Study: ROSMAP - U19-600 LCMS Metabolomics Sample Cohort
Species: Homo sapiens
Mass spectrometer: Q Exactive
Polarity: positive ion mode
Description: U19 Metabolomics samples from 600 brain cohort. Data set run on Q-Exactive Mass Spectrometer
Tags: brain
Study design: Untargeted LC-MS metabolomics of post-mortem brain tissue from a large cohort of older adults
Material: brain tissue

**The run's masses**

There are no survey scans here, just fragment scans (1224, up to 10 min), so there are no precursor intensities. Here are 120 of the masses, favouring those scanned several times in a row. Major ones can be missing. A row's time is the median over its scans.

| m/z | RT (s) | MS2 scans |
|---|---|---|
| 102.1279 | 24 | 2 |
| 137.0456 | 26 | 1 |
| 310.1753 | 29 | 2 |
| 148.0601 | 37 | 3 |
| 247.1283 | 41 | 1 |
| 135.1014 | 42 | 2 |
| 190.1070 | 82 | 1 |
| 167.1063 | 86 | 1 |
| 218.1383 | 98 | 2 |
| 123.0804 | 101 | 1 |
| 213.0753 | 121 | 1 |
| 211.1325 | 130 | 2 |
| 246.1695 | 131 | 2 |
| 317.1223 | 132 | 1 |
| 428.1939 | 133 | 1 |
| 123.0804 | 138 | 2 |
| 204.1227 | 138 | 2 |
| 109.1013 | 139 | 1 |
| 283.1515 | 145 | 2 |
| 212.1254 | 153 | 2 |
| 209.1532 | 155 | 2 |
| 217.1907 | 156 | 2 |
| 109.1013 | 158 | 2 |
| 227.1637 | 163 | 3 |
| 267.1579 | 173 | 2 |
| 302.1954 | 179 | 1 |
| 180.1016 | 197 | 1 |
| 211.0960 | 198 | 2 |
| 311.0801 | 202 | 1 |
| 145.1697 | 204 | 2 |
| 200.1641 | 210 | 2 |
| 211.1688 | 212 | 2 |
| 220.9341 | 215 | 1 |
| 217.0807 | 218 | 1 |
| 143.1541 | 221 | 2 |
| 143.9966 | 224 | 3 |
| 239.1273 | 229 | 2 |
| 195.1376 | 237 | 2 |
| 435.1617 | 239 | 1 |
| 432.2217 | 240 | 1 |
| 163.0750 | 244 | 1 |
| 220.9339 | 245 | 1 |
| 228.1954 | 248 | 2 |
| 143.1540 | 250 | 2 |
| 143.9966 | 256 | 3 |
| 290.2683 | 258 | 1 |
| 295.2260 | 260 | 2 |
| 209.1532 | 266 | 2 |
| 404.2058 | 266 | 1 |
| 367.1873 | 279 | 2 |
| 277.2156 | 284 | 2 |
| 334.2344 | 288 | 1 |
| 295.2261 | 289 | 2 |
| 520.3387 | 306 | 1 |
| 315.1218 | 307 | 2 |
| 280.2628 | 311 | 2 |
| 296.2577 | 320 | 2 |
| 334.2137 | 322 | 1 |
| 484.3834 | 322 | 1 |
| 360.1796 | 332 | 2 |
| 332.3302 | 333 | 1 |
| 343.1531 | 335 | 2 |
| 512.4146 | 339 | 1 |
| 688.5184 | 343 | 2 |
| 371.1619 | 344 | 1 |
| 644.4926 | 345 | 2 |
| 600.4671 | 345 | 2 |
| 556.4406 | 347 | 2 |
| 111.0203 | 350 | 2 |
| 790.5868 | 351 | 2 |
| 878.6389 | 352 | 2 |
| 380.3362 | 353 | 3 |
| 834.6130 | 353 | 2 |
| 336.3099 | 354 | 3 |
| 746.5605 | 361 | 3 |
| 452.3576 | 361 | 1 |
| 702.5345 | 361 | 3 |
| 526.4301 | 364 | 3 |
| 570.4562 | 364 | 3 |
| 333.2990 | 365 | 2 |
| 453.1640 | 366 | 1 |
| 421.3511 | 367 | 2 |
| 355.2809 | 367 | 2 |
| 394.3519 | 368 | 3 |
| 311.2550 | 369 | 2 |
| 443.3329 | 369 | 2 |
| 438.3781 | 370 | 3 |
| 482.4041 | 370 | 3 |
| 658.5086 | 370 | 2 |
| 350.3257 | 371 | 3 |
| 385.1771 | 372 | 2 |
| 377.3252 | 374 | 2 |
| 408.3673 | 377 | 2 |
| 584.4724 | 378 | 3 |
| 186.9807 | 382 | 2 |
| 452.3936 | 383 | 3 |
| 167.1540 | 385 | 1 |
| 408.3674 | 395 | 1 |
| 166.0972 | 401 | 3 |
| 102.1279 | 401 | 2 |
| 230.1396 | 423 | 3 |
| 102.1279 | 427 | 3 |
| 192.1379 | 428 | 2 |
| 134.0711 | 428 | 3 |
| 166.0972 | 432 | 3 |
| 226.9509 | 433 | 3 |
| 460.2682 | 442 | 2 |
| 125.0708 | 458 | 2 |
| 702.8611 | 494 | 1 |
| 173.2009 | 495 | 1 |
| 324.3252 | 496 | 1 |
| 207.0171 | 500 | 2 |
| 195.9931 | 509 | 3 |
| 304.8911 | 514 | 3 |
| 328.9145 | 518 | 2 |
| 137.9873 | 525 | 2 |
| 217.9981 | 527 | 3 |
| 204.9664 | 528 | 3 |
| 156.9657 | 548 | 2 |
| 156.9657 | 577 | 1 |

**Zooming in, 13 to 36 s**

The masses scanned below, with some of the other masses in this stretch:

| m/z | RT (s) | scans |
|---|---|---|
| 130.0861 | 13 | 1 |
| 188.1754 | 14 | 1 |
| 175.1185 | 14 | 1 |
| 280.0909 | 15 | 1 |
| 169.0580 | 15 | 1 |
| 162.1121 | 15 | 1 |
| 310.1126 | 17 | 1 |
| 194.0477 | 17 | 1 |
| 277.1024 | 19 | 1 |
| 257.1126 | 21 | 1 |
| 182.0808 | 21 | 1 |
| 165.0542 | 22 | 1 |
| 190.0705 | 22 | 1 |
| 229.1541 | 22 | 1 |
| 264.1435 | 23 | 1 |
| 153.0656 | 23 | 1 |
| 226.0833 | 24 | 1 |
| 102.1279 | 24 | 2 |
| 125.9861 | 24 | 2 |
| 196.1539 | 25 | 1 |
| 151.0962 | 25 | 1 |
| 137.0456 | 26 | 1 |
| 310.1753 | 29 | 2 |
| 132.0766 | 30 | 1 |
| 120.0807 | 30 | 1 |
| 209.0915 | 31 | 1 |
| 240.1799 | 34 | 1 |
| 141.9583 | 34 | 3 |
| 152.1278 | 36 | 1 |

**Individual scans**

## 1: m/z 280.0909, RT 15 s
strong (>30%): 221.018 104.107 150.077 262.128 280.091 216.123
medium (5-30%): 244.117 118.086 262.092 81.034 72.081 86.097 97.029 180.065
Tentatively Glycero-3-phosphocholine, C[N+](C)(C)CCOP(=O)([O-])OCC(O)CO (C8H20NO6P, [M+Na]+).
Structure candidates for C8H20NO6P [M+Na]+, most likely first:
Glycero-3-phosphocholine, C[N+](C)(C)CCOP(=O)([O-])OCC(O)CO 0.56
beta-glycerylphosphocholine, C[N+](C)(C)CCOP(=O)([O-])OC(CO)CO 0.05
other 0.39
Assigned peaks:
280.091 = C8H20NNaO6P+ precursor
221.018 = C5H11NaO6P+ (C3H9N lost)
118.086 = C5H12NO2+
104.107 = C5H14NO+
97.029 = C5H5O2+
86.097 = C5H12N+
81.034 = C5H5O+
72.081 = C4H10N+

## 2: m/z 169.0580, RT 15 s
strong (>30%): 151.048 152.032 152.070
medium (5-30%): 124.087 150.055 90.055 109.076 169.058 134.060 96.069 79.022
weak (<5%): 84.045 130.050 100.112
Tentatively Glutamine, NC(=O)CCC(N)C(=O)O (C5H10N2O3, [M+Na]+).
Structure candidates for C5H10N2O3 [M+Na]+, most likely first:
Glutamine, NC(=O)CCC(N)C(=O)O 0.58
other 0.42
Assigned peaks:
169.058 = C5H10N2NaO3+ precursor
152.032 = C5H7NNaO3+ (NH3 lost)
151.048 = C5H8N2NaO2+ (H2O lost)
130.050 = C5H8NO3+ (H2NNa lost)
90.055 = C3H8NO2+ (C2H2NNaO lost)
84.045 = C4H6NO+ (CH4NNaO2 lost)

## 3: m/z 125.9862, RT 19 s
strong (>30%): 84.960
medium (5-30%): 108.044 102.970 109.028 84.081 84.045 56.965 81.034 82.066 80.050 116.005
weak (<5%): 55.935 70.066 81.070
Probably not a sample metabolite as such: calcium adduct ion, CaC3H4NO2+.

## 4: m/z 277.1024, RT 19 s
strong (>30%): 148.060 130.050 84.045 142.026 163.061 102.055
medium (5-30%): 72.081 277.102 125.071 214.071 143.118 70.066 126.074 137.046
Tentatively .gamma.-Glutamyl-L-glutamic Acid, NC(CCC(=O)NC(CCC(=O)O)C(=O)O)C(=O)O (C10H16N2O7, [M+H]+).
Structure candidates for C10H16N2O7 [M+H]+, most likely first:
.gamma.-Glutamyl-L-glutamic Acid, NC(CCC(=O)NC(CCC(=O)O)C(=O)O)C(=O)O 0.58
Glu-glu, NC(CCC(=O)O)C(=O)NC(CCC(=O)O)C(=O)O 0.11
2-[(4-amino-1-carboxy-4-oxobutyl)amino]pentanedioic acid, NC(=O)CCC(NC(CCC(=O)O)C(=O)O)C(=O)O 0.03
other 0.28
Assigned peaks:
277.102 = C10H17N2O7+ precursor
214.071 = C9H12NO5+ (CH5NO2 lost)
163.061 = C6H11O5+
148.060 = C5H10NO4+
143.118 = C7H15N2O+
142.026 = C6H6O4+•
130.050 = C5H8NO3+
125.071 = C6H9N2O+
102.055 = C4H8NO2+
84.045 = C4H6NO+
72.081 = C4H10N+
70.066 = C4H8N+

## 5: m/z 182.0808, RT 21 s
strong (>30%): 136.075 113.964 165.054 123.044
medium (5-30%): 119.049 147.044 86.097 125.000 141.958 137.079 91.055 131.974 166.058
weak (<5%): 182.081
[M+H]+ of C9H11NO3: Tyrosine, NC(Cc1ccc(O)cc1)C(=O)O.
Structure candidates for C9H11NO3 [M+H]+, most likely first:
Tyrosine, NC(Cc1ccc(O)cc1)C(=O)O 0.93
other 0.07
Assigned peaks:
182.081 = C9H12NO3+ precursor
165.054 = C9H9O3+ (NH3 lost)
147.044 = C9H7O2+ (H2O + NH3 lost)
136.075 = C8H10NO+ tyrosine immonium
123.044 = C7H7O2+ (C2H5NO lost)
119.049 = C8H7O+ (CH5NO2 lost)
91.055 = C7H7+ benzyl/tropylium

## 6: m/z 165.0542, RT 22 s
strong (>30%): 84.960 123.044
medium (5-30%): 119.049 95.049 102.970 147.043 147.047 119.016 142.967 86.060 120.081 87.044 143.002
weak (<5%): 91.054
Appears at about the same time as scan 5, and together they fit one molecule, C9H11NO3, as [M+H]+ there and [M+H-NH3]+ here. So this ion is probably C9H9O3+.
Assigned peaks:
147.043 = C9H7O2+ (H2O lost)
123.044 = C7H7O2+ (C2H2O lost)
119.049 = C8H7O+ (CH2O2 lost)
95.049 = C6H7O+ (C3H2O2 lost)
91.054 = C7H7+ (C2H2O3 lost)

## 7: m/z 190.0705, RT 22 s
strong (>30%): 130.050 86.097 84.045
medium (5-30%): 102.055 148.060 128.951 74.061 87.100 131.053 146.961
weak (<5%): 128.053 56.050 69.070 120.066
[M+H]+ of C7H11NO5; a weak lead is N-acetyl-dl-glutamic acid, CC(=O)NC(CCC(=O)O)C(=O)O or something close to it.
Structure candidates for C7H11NO5 [M+H]+, most likely first:
N-acetyl-dl-glutamic acid, CC(=O)NC(CCC(=O)O)C(=O)O 0.30
other 0.70
Assigned peaks:
148.060 = C5H10NO4+ (C2H2O lost)
130.050 = C5H8NO3+ (C2H4O2 lost)
102.055 = C4H8NO2+ (C3H4O3 lost)
84.045 = C4H6NO+
74.061 = C3H8NO+

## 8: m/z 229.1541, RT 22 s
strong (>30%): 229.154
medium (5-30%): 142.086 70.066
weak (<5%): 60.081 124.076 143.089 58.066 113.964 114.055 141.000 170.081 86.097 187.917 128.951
Tentatively Tmap, CC(C(=O)N1CCCC1C(=O)[O-])[N+](C)(C)C (C11H21N2O3, [M]+).
Structure candidates for C11H20N2O3 [M]+, most likely first:
Tmap, CC(C(=O)N1CCCC1C(=O)[O-])[N+](C)(C)C 0.70
other 0.30
Assigned peaks:
229.154 = C11H21N2O3+ precursor
170.081 = C8H12NO3+ (C3H9N lost)
142.086 = C7H12NO2+ (C4H9NO lost)
124.076 = C7H10NO+
114.055 = C5H8NO2+
86.097 = C5H12N+
70.066 = C4H8N+
60.081 = C3H10N+
58.066 = C3H8N+

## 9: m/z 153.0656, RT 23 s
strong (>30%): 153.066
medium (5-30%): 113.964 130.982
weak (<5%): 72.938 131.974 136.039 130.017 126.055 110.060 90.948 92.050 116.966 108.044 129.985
Likely formula C7H8N2O2 ([M+H]+, ion C7H9N2O2+).

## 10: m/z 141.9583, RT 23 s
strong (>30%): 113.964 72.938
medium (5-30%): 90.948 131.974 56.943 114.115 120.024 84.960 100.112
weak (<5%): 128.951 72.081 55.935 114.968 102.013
Reads as inorganic or metal-containing ion.

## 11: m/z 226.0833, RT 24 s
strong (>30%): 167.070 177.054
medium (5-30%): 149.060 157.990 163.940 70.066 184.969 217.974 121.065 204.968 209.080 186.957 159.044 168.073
By mass alone: 121.065 C8H9O+, 70.066 C4H8N+. No formula scored well. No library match.

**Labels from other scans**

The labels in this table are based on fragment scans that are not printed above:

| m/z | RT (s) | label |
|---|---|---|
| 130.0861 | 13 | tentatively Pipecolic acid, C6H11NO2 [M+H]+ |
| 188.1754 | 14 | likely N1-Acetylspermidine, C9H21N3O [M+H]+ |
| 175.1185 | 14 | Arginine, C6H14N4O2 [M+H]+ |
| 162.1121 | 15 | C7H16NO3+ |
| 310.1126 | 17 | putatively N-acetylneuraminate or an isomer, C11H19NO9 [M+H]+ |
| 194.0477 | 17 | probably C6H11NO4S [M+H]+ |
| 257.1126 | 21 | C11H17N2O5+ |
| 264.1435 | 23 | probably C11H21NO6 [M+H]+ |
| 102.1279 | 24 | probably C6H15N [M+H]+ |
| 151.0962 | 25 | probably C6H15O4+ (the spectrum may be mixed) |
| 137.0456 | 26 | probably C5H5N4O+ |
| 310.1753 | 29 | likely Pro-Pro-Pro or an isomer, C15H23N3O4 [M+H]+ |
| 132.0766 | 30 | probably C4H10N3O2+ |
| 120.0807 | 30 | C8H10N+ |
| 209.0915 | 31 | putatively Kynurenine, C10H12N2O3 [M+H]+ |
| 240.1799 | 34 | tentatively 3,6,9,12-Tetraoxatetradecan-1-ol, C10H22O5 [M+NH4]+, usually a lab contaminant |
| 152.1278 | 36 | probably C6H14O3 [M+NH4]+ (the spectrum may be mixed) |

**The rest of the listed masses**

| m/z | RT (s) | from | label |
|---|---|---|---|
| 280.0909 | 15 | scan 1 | tentatively Glycero-3-phosphocholine, C8H20NO6P [M+Na]+ |
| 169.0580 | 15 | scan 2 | tentatively Glutamine, C5H10N2O3 [M+Na]+ |
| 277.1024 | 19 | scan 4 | tentatively .gamma.-Glutamyl-L-glutamic Acid, C10H16N2O7 [M+H]+ |
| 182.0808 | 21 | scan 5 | Tyrosine, C9H11NO3 [M+H]+ |
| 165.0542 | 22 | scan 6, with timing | probably [M+H-NH3]+ of the molecule that gives 182.0808 (Tyrosine) |
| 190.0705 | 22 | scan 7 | tentatively N-acetyl-dl-glutamic acid or an isomer, C7H11NO5 [M+H]+ |
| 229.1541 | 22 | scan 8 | tentatively Tmap, C11H21N2O3 [M]+ |
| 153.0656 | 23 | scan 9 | probably C7H8N2O2 [M+H]+ |
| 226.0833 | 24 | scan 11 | unassigned |
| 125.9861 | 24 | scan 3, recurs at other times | probably a calcium adduct ion (perhaps background, or a peak's tail) |
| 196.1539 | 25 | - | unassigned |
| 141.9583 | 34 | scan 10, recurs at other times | probably an inorganic or metal-containing ion (perhaps background, or a peak's tail) |

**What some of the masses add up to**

- At 21 s, 2 masses probably come from one molecule, Tyrosine (C9H11NO3): 182.0808 [M+H]+ and 165.0542 [M+H-NH3]+.